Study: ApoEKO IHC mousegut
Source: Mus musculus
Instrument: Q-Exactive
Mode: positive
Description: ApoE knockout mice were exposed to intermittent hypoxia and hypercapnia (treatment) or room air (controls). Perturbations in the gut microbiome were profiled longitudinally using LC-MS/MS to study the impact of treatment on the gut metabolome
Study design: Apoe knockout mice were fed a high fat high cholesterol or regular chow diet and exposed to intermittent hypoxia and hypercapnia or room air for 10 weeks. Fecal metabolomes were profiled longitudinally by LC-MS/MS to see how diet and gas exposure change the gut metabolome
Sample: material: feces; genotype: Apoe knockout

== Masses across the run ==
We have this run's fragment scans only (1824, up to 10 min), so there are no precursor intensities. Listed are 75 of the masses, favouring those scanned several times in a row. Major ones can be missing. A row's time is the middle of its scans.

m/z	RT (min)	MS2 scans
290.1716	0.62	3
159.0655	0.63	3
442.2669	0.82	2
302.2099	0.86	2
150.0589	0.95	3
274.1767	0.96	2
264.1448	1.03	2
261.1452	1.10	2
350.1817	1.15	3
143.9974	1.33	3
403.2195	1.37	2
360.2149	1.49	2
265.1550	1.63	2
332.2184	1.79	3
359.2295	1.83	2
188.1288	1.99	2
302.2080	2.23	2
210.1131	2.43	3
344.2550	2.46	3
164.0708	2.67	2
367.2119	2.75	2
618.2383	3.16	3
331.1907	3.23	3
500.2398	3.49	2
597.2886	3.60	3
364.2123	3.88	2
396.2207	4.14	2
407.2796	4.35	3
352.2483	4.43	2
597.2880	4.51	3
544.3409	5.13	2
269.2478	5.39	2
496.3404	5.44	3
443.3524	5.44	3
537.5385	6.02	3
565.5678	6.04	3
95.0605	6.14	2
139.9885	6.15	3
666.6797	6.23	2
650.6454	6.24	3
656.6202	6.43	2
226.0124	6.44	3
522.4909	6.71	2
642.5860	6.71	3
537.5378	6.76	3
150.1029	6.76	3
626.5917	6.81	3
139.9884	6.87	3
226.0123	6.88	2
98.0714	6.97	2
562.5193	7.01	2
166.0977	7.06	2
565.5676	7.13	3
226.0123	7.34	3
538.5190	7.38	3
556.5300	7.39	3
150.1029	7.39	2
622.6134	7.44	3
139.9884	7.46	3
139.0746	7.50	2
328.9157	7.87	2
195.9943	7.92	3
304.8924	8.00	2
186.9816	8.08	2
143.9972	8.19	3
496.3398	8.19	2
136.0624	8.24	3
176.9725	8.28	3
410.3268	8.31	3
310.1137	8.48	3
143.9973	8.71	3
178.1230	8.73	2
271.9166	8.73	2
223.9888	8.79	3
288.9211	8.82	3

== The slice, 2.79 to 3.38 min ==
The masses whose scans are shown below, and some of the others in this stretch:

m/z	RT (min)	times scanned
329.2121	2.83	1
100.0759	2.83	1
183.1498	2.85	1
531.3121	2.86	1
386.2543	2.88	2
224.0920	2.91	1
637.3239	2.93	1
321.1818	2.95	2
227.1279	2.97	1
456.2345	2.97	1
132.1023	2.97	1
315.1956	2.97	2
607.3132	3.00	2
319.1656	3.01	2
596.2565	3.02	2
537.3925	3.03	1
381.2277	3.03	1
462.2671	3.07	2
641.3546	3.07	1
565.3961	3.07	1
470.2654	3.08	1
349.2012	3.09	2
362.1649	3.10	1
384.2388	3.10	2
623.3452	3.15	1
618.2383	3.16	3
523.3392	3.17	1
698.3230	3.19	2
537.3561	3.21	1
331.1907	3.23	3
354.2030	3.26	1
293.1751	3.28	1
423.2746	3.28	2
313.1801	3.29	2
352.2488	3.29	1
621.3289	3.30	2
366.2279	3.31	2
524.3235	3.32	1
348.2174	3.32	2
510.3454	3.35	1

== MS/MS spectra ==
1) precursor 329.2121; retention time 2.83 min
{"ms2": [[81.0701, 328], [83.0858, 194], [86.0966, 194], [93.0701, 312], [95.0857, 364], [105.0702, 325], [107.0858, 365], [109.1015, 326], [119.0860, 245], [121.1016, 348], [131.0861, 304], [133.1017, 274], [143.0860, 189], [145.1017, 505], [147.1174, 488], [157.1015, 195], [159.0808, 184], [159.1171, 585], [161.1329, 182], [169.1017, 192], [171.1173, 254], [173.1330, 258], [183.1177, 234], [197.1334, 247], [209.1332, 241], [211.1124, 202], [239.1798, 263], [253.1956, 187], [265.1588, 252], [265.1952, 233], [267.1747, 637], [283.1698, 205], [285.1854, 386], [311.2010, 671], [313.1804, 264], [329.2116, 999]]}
The ion is best explained as C21H29O3+.
Assigned peaks:
- 81.0701 = C6H9+
- 83.0858 = C6H11+
- 93.0701 = C7H9+
- 95.0857 = C7H11+
- 105.0702 = C8H9+
- 107.0858 = C8H11+
- 109.1015 = C8H13+
- 119.0860 = C9H11+
- 121.1016 = C9H13+
- 131.0861 = C10H11+
- 133.1017 = C10H13+
- 143.0860 = C11H11+
- 145.1017 = C11H13+
- 147.1174 = C11H15+
- 157.1015 = C12H13+
- 159.0808 = C11H11O+
- 159.1171 = C12H15+
- 161.1329 = C12H17+
- 169.1017 = C13H13+
- 171.1173 = C13H15+
- 173.1330 = C13H17+
- 183.1177 = C14H15+
- 197.1334 = C15H17+
- 209.1332 = C16H17+
- 211.1124 = C15H15O+
- 239.1798 = C18H23+ (loss of C3H6O3)
- 253.1956 = C19H25+ (loss of C2H4O3)
- 265.1588 = C19H21O+
- 265.1952 = C20H25+ (loss of CH2O2 + H2O)
- 267.1747 = C19H23O+ (loss of C2H6O2)
- 283.1698 = C19H23O2+ (loss of C2H6O)
- 285.1854 = C19H25O2+ (loss of C2H4O)
- 311.2010 = C21H27O2+ (loss of H2O)
- 313.1804 = C20H25O3+ (loss of CH4)
- 329.2116 = precursor

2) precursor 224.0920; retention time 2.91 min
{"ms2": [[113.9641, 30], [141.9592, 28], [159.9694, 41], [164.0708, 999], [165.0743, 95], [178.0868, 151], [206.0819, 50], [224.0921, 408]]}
The ion is C11H14NO4+. Confidence 0.99.
Assigned peaks:
- 164.0708 = C9H10NO2+ (loss of C2H4O2)
- 178.0868 = C10H12NO2+ (loss of CH2O2)
- 206.0819 = C11H12NO3+ (loss of H2O)
- 224.0921 = precursor

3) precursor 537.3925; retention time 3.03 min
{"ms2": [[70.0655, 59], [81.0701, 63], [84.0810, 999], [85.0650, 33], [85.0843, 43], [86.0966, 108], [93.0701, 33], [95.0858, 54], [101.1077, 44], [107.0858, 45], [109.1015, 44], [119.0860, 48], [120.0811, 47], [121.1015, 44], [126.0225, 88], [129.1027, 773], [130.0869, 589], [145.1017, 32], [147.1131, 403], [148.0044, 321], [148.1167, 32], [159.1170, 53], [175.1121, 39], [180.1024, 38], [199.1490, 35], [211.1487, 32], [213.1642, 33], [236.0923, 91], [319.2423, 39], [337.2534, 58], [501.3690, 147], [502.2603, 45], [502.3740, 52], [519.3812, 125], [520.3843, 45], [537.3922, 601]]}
Likely formula C30H52N2O6 ([M+H]+, ion C30H53N2O6+). Confidence 0.98.
Ranked candidates for C30H52N2O6 [M+H]+:
- Lys-bMCA, CC(CCC(=O)NC(CCCCN)C(=O)O)C1CCC2C3C(O)C(O)C4CC(O)CCC4(C)C3CCC12C (in silico), p=0.07
- Lys-CA, CC(CCC(=O)NC(CCCCN)C(=O)O)C1CCC2C3C(O)CC4CC(O)CCC4(C)C3CC(O)C12C, p=0.05
- none of these, p=0.88
Assigned peaks:
- 70.0655 = C4H8N+
- 81.0701 = C6H9+
- 84.0810 = C5H10N+
- 86.0966 = C5H12N+
- 95.0858 = C7H11+
- 101.1077 = C5H13N2+
- 107.0858 = C8H11+
- 109.1015 = C8H13+
- 119.0860 = C9H11+
- 120.0811 = C8H10N+
- 121.1015 = C9H13+
- 129.1027 = C6H13N2O+
- 130.0869 = C6H12NO2+
- 147.1131 = C6H15N2O2+
- 159.1170 = C12H15+
- 236.0923 = C12H14NO4+
- 501.3690 = C30H49N2O4+ (loss of 2 H2O)
- 519.3812 = C30H51N2O5+ (loss of H2O)
- 537.3922 = precursor

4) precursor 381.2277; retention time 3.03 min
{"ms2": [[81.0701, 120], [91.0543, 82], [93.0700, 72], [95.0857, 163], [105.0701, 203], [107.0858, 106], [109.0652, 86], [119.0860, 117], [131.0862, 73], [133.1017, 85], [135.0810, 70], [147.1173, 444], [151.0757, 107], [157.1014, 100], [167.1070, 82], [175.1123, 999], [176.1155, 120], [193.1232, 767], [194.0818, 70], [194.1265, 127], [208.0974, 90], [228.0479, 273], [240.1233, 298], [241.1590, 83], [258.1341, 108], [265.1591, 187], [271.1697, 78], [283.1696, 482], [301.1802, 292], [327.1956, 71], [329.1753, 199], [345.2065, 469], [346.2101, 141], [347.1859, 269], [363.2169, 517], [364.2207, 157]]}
Ion formula probably C21H33O6+. Confidence 0.88.
Assigned peaks:
- 81.0701 = C6H9+
- 91.0543 = C7H7+
- 93.0700 = C7H9+
- 95.0857 = C7H11+
- 105.0701 = C8H9+
- 107.0858 = C8H11+
- 109.0652 = C7H9O+
- 119.0860 = C9H11+
- 131.0862 = C10H11+
- 133.1017 = C10H13+
- 135.0810 = C9H11O+
- 147.1173 = C11H15+
- 151.0757 = C9H11O2+
- 157.1014 = C12H13+
- 167.1070 = C10H15O2+
- 175.1123 = C12H15O+
- 193.1232 = C12H17O2+
- 265.1591 = C19H21O+
- 271.1697 = C18H23O2+
- 283.1696 = C19H23O2+
- 301.1802 = C19H25O3+
- 327.1956 = C21H27O3+ (loss of 3 H2O)
- 329.1753 = C20H25O4+
- 345.2065 = C21H29O4+ (loss of 2 H2O)
- 347.1859 = C20H27O5+
- 363.2169 = C21H31O5+ (loss of H2O)

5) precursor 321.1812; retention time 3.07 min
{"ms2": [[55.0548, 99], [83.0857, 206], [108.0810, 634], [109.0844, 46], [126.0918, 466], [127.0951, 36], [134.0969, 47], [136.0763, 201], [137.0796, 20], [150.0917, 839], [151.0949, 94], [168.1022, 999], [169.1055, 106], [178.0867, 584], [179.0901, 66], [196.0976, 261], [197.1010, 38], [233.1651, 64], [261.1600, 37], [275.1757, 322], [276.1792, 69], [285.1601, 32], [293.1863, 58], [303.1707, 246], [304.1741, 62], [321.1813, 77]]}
The ion is C17H25N2O4+. Confidence 1.00.
Assigned peaks:
- 55.0548 = C4H7+
- 83.0857 = C6H11+
- 108.0810 = C7H10N+
- 126.0918 = C7H12NO+
- 134.0969 = C9H12N+
- 136.0763 = C8H10NO+
- 150.0917 = C9H12NO+
- 168.1022 = C9H14NO2+
- 178.0867 = C10H12NO2+
- 196.0976 = C10H14NO3+
- 233.1651 = C14H21N2O+ (loss of C3H4O3)
- 275.1757 = C16H23N2O2+ (loss of CH2O2)
- 293.1863 = C16H25N2O3+ (loss of CO)
- 303.1707 = C17H23N2O3+ (loss of H2O)
- 321.1813 = precursor

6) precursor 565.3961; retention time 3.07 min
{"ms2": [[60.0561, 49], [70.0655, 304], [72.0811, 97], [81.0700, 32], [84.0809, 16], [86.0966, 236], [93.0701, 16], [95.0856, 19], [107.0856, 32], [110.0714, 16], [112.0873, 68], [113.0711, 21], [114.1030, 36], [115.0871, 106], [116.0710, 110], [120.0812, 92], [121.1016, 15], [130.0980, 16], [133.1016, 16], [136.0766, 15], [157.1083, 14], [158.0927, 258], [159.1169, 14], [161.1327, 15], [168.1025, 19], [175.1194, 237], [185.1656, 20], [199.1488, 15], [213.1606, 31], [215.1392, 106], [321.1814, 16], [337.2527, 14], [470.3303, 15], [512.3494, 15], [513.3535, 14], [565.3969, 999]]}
Formula C30H52N4O6, ion [M+H]+. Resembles Arg-CA (CC(CCC(=O)NC(CCCN=C(N)N)C(=O)O)C1CCC2C3C(O)CC4CC(O)CCC4(C)C3CC(O)C12C) but not peak for peak; possibly an isomer.
Assigned peaks:
- 70.0655 = C4H8N+
- 72.0811 = C4H10N+
- 81.0700 = C6H9+
- 93.0701 = C7H9+
- 95.0856 = C7H11+
- 107.0856 = C8H11+
- 112.0873 = C5H10N3+
- 113.0711 = C5H9N2O+
- 114.1030 = C5H12N3+
- 115.0871 = C5H11N2O+
- 116.0710 = C5H10NO2+
- 121.1016 = C9H13+
- 130.0980 = C5H12N3O+
- 133.1016 = C10H13+
- 158.0927 = C6H12N3O2+
- 159.1169 = C12H15+
- 161.1327 = C12H17+
- 175.1194 = C6H15N4O2+
- 199.1488 = C15H19+
- 213.1606 = C11H21N2O2+
- 565.3969 = precursor

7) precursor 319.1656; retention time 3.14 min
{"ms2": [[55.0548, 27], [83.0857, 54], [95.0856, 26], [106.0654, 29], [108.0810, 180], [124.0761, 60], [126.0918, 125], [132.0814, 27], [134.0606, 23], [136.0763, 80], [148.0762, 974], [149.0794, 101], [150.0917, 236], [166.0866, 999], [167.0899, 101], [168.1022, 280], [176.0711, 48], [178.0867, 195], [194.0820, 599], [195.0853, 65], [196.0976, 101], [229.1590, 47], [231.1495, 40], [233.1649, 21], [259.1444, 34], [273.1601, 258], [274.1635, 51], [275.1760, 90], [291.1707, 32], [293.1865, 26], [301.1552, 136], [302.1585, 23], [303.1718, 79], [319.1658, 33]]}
Likely formula C17H22N2O4 ([M+H]+, ion C17H23N2O4+). Confidence 0.82.
Assigned peaks:
- 83.0857 = C6H11+
- 108.0810 = C7H10N+
- 124.0761 = C7H10NO+
- 126.0918 = C7H12NO+
- 136.0763 = C8H10NO+
- 148.0762 = C9H10NO+
- 150.0917 = C9H12NO+
- 166.0866 = C9H12NO2+
- 168.1022 = C9H14NO2+
- 176.0711 = C10H10NO2+
- 178.0867 = C10H12NO2+
- 194.0820 = C10H12NO3+
- 196.0976 = C10H14NO3+
- 229.1590 = C16H21O+ (loss of CH2N2O3)
- 231.1495 = C14H19N2O+ (loss of C3H4O3)
- 273.1601 = C16H21N2O2+ (loss of CH2O2)
- 275.1760 = C16H23N2O2+ (loss of CO2)
- 301.1552 = C17H21N2O3+ (loss of H2O)
- 319.1658 = precursor

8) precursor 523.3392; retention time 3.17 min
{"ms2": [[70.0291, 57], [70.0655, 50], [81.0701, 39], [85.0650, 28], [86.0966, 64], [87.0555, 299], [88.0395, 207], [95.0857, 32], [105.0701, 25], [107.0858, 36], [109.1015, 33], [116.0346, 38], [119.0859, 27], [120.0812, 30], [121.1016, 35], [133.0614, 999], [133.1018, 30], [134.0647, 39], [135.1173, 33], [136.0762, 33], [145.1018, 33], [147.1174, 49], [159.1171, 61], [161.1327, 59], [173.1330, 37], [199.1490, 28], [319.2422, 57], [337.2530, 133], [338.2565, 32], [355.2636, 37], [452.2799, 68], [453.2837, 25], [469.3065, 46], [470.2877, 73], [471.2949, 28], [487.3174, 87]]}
Likely formula C28H46N2O7 ([M+H]+, ion C28H47N2O7+). Confidence 0.96. Likely class: Steroids and steroid derivatives.
Assigned peaks:
- 70.0291 = C3H4NO+
- 70.0655 = C4H8N+
- 86.0966 = C5H12N+
- 87.0555 = C3H7N2O+
- 88.0395 = C3H6NO2+
- 133.0614 = C4H9N2O3+
- 147.1174 = C11H15+
- 159.1171 = C12H15+
- 161.1327 = C12H17+
- 452.2799 = C28H38NO4+
- 469.3065 = C28H41N2O4+ (loss of 3 H2O)
- 487.3174 = C28H43N2O5+ (loss of 2 H2O)

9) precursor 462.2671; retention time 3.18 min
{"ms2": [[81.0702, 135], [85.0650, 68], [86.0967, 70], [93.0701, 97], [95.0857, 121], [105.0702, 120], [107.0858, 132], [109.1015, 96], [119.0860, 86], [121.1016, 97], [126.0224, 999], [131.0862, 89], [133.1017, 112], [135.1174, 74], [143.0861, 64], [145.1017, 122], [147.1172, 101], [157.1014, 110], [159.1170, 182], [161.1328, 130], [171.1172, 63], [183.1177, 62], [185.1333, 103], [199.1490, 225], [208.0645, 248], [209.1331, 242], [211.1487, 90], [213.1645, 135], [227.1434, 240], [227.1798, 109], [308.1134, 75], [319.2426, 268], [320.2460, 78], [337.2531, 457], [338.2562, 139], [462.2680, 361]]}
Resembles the [M+H-2H2O]+ spectrum of (((7a,12b)-7,12-dihydroxy-24-oxocholan-24-yl)amino)ethanesulfonic acid (CC(CCC(=O)NCCS(=O)(=O)O)C1CCC2C3C(O)CC4CCCCC4(C)C3CC(O)C12C, m/z 464.2829); the precursor differs by -H2. That gives C26H40NO4S+. The formula is firmer than the structure.
Assigned peaks:
- 81.0702 = C6H9+
- 85.0650 = C5H9O+
- 93.0701 = C7H9+
- 95.0857 = C7H11+
- 105.0702 = C8H9+
- 107.0858 = C8H11+
- 109.1015 = C8H13+
- 119.0860 = C9H11+
- 121.1016 = C9H13+
- 126.0224 = C2H8NO3S+
- 131.0862 = C10H11+
- 133.1017 = C10H13+
- 135.1174 = C10H15+
- 143.0861 = C11H11+
- 145.1017 = C11H13+
- 147.1172 = C11H15+
- 157.1014 = C12H13+
- 159.1170 = C12H15+
- 161.1328 = C12H17+
- 171.1172 = C13H15+
- 183.1177 = C14H15+
- 185.1333 = C14H17+
- 199.1490 = C15H19+
- 208.0645 = C7H14NO4S+
- 209.1331 = C16H17+
- 211.1487 = C16H19+
- 213.1645 = C16H21+
- 227.1434 = C16H19O+
- 227.1798 = C17H23+
- 319.2426 = C24H31+
- 337.2531 = C24H33O+
- 462.2680 = precursor

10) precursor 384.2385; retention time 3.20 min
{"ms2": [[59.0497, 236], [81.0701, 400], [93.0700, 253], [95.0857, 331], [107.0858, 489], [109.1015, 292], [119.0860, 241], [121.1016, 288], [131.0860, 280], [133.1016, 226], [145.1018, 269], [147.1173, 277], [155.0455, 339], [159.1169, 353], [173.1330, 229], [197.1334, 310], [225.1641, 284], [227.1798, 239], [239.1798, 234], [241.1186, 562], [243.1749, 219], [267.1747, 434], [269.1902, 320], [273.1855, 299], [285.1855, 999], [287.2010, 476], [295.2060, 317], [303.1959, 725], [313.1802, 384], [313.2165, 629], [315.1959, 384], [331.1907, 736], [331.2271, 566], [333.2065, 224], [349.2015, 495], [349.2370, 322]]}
Likely formula C20H30O6 ([M+NH4]+, ion C20H34NO6+). Confidence 0.95.
Ranked candidates for C20H30O6 [M+NH4]+:
- CC1CCC2(C)C(CC(O)C(O)C23CO3)C1(C)CCC1=CC(O)OC1=O, p=0.15
- none of these, p=0.85
Assigned peaks:
- 59.0497 = C3H7O+
- 81.0701 = C6H9+
- 93.0700 = C7H9+
- 95.0857 = C7H11+
- 107.0858 = C8H11+
- 109.1015 = C8H13+
- 119.0860 = C9H11+
- 121.1016 = C9H13+
- 131.0860 = C10H11+
- 133.1016 = C10H13+
- 145.1018 = C11H13+
- 147.1173 = C11H15+
- 159.1169 = C12H15+
- 173.1330 = C13H17+
- 197.1334 = C15H17+
- 225.1641 = C17H21+
- 227.1798 = C17H23+
- 239.1798 = C18H23+
- 243.1749 = C17H23O+
- 267.1747 = C19H23O+
- 269.1902 = C19H25O+
- 273.1855 = C18H25O2+
- 285.1855 = C19H25O2+
- 287.2010 = C19H27O2+
- 303.1959 = C19H27O3+
- 313.1802 = C20H25O3+
- 331.1907 = C20H27O4+ (loss of 2 H2O + NH3)
- 349.2015 = C20H29O5+ (loss of H2O + NH3)

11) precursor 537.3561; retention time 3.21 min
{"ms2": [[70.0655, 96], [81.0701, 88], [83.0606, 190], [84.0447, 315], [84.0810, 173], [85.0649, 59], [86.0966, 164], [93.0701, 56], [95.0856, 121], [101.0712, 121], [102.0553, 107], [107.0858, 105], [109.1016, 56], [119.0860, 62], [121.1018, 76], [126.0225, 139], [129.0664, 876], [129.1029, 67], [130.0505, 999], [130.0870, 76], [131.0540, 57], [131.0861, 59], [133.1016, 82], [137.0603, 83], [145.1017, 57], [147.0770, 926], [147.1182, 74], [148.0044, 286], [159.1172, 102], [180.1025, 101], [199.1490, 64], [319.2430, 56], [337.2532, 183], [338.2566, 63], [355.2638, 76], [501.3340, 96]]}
Tentative: Gln-CA (C29H48N2O7, [M+H]+), CC(CCC(=O)NC(CCC(N)=O)C(=O)O)C1CCC2C3C(O)CC4CC(O)CCC4(C)C3CC(O)C12C, or a close isomer.
Assigned peaks:
- 81.0701 = C6H9+
- 83.0606 = C4H7N2+
- 84.0447 = C4H6NO+
- 84.0810 = C5H10N+
- 93.0701 = C7H9+
- 95.0856 = C7H11+
- 101.0712 = C4H9N2O+
- 102.0553 = C4H8NO2+
- 107.0858 = C8H11+
- 109.1016 = C8H13+
- 119.0860 = C9H11+
- 121.1018 = C9H13+
- 129.0664 = C5H9N2O2+
- 130.0505 = C5H8NO3+
- 131.0861 = C10H11+
- 133.1016 = C10H13+
- 145.1017 = C11H13+
- 147.0770 = C5H11N2O3+
- 159.1172 = C12H15+
- 199.1490 = C15H19+
- 355.2638 = C24H35O2+
- 501.3340 = C29H45N2O5+ (loss of 2 H2O)

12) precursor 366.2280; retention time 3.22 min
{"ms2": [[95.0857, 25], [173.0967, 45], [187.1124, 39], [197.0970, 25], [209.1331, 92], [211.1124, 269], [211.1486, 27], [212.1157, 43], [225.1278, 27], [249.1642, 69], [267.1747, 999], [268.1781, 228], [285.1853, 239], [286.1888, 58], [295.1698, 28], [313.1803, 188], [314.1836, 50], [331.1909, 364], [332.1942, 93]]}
Likely formula C20H28O5 ([M+NH4]+, ion C20H32NO5+). Confidence 0.95. Likely class: Prenol lipids.
Assigned peaks:
- 173.0967 = C12H13O+
- 249.1642 = C19H21+
- 267.1747 = C19H23O+
- 285.1853 = C19H25O2+
- 313.1803 = C20H25O3+ (loss of 2 H2O + NH3)
- 331.1909 = C20H27O4+ (loss of H2O + NH3)

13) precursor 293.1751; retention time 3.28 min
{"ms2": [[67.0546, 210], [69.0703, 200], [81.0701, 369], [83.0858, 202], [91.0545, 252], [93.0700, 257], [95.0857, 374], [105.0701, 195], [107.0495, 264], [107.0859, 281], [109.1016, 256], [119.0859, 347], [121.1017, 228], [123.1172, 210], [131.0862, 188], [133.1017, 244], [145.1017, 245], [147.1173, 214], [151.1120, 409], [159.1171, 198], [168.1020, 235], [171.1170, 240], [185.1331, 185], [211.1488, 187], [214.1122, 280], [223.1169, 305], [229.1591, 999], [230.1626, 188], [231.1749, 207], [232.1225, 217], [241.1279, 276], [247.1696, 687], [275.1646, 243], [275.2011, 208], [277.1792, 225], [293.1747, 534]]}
The ion is C17H25O4+. Confidence 0.99.
Assigned peaks:
- 67.0546 = C5H7+
- 69.0703 = C5H9+
- 81.0701 = C6H9+
- 83.0858 = C6H11+
- 91.0545 = C7H7+
- 93.0700 = C7H9+
- 95.0857 = C7H11+
- 105.0701 = C8H9+
- 107.0495 = C7H7O+
- 107.0859 = C8H11+
- 109.1016 = C8H13+
- 119.0859 = C9H11+
- 121.1017 = C9H13+
- 123.1172 = C9H15+
- 131.0862 = C10H11+
- 133.1017 = C10H13+
- 145.1017 = C11H13+
- 147.1173 = C11H15+
- 151.1120 = C10H15O+
- 159.1171 = C12H15+
- 171.1170 = C13H15+
- 185.1331 = C14H17+
- 211.1488 = C16H19+
- 229.1591 = C16H21O+ (loss of CH2O2 + H2O)
- 231.1749 = C16H23O+ (loss of CH2O3)
- 247.1696 = C16H23O2+ (loss of CH2O2)
- 275.1646 = C17H23O3+ (loss of H2O)
- 293.1747 = precursor

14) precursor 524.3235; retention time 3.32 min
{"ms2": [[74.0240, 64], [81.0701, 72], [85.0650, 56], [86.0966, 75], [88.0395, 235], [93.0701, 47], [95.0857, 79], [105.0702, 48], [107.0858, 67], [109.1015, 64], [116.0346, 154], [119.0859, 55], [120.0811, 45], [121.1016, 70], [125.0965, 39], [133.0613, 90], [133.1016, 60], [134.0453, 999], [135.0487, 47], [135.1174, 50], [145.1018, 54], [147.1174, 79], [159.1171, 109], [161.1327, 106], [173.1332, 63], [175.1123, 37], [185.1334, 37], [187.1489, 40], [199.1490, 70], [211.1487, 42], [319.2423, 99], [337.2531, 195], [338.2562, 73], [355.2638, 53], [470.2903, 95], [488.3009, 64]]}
Likely formula C28H45NO8 ([M+H]+, ion C28H46NO8+). Confidence 0.96. Likely class: Steroids and steroid derivatives.
Assigned peaks:
- 74.0240 = C2H4NO2+
- 81.0701 = C6H9+
- 85.0650 = C5H9O+
- 86.0966 = C5H12N+
- 88.0395 = C3H6NO2+
- 93.0701 = C7H9+
- 95.0857 = C7H11+
- 105.0702 = C8H9+
- 107.0858 = C8H11+
- 109.1015 = C8H13+
- 116.0346 = C4H6NO3+
- 119.0859 = C9H11+
- 120.0811 = C8H10N+
- 121.1016 = C9H13+
- 133.1016 = C10H13+
- 134.0453 = C4H8NO4+
- 135.1174 = C10H15+
- 145.1018 = C11H13+
- 147.1174 = C11H15+
- 159.1171 = C12H15+
- 161.1327 = C12H17+
- 173.1332 = C13H17+
- 187.1489 = C14H19+
- 199.1490 = C15H19+
- 211.1487 = C16H19+
- 355.2638 = C24H35O2+
- 470.2903 = C28H40NO5+ (loss of 3 H2O)
- 488.3009 = C28H42NO6+ (loss of 2 H2O)

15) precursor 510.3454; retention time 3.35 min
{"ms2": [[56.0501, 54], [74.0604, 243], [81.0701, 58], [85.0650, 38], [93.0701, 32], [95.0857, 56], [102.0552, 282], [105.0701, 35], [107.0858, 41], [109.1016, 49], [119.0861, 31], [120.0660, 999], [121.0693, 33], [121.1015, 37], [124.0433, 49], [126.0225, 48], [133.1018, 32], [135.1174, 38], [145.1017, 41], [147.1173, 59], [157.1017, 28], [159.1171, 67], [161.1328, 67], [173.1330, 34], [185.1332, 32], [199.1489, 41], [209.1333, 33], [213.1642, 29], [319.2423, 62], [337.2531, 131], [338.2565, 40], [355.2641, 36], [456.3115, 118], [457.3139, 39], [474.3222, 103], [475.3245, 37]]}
Likely formula C28H47NO7 ([M+H]+, ion C28H48NO7+). Confidence 0.87.
Ranked candidates for C28H47NO7 [M+H]+:
- Thr-bMCA, CC(O)C(NC(=O)CCC(C)C1CCC2C3C(O)C(O)C4CC(O)CCC4(C)C3CCC12C)C(=O)O (in silico), p=0.08
- Thr-CA, CC(O)C(NC(=O)CCC(C)C1CCC2C3C(O)CC4CC(O)CCC4(C)C3CC(O)C12C)C(=O)O, p=0.05
- none of these, p=0.87
Assigned peaks:
- 56.0501 = C3H6N+
- 74.0604 = C3H8NO+
- 81.0701 = C6H9+
- 95.0857 = C7H11+
- 102.0552 = C4H8NO2+
- 107.0858 = C8H11+
- 109.1016 = C8H13+
- 120.0660 = C4H10NO3+
- 145.1017 = C11H13+
- 147.1173 = C11H15+
- 159.1171 = C12H15+
- 161.1328 = C12H17+
- 199.1489 = C15H19+
- 456.3115 = C28H42NO4+ (loss of 3 H2O)
- 474.3222 = C28H44NO5+ (loss of 2 H2O)

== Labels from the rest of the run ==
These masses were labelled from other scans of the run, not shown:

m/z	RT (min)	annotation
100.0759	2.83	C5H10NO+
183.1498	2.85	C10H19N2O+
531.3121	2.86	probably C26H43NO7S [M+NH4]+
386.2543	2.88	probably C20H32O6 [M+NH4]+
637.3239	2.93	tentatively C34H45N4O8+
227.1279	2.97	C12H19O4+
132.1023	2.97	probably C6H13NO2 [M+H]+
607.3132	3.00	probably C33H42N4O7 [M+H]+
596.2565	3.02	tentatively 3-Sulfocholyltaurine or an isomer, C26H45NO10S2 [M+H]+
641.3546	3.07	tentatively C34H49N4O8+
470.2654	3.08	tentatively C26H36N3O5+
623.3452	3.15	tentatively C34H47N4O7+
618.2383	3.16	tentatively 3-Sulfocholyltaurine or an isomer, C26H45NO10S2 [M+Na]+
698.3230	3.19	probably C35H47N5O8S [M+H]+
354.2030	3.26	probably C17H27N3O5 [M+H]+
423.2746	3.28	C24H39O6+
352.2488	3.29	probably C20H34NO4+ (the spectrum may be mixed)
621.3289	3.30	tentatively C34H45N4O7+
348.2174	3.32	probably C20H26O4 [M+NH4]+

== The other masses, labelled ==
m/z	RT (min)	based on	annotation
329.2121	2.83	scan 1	C21H29O3+
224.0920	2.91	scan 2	C11H14NO4+
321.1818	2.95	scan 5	C17H25N2O4+
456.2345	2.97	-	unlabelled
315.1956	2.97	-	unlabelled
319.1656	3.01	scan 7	probably C17H22N2O4 [M+H]+
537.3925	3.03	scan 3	probably C30H52N2O6 [M+H]+
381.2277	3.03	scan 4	tentatively C21H33O6+
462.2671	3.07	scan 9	C26H40NO4S+
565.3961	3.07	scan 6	tentatively Arg-CA or an isomer, C30H52N4O6 [M+H]+
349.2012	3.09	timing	probably [M+H-H2O]+ of the molecule that gives 384.2388 (C20H30O6)
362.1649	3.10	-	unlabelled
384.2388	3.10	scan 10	probably C20H30O6 [M+NH4]+
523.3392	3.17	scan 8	probably C28H46N2O7 [M+H]+
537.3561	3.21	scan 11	tentatively Gln-CA or an isomer, C29H48N2O7 [M+H]+
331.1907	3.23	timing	probably [M+H-H2O]+ of the molecule that gives 366.2279 (C20H28O5)
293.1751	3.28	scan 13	C17H25O4+
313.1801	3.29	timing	probably [M+H-2H2O]+ of the molecule that gives 366.2279 (C20H28O5)
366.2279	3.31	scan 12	probably C20H28O5 [M+NH4]+
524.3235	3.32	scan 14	probably C28H45NO8 [M+H]+
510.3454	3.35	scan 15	probably C28H47NO7 [M+H]+

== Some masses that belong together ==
- At 3.10 min, 2 masses probably come from one molecule, C20H30O6: 384.2388 [M+NH4]+ and 349.2012 [M+H-H2O]+.
- At 3.31 min, 3 masses probably come from one molecule, C20H28O5: 366.2279 [M+NH4]+, 331.1907 [M+H-H2O]+ and 313.1801 [M+H-2H2O]+.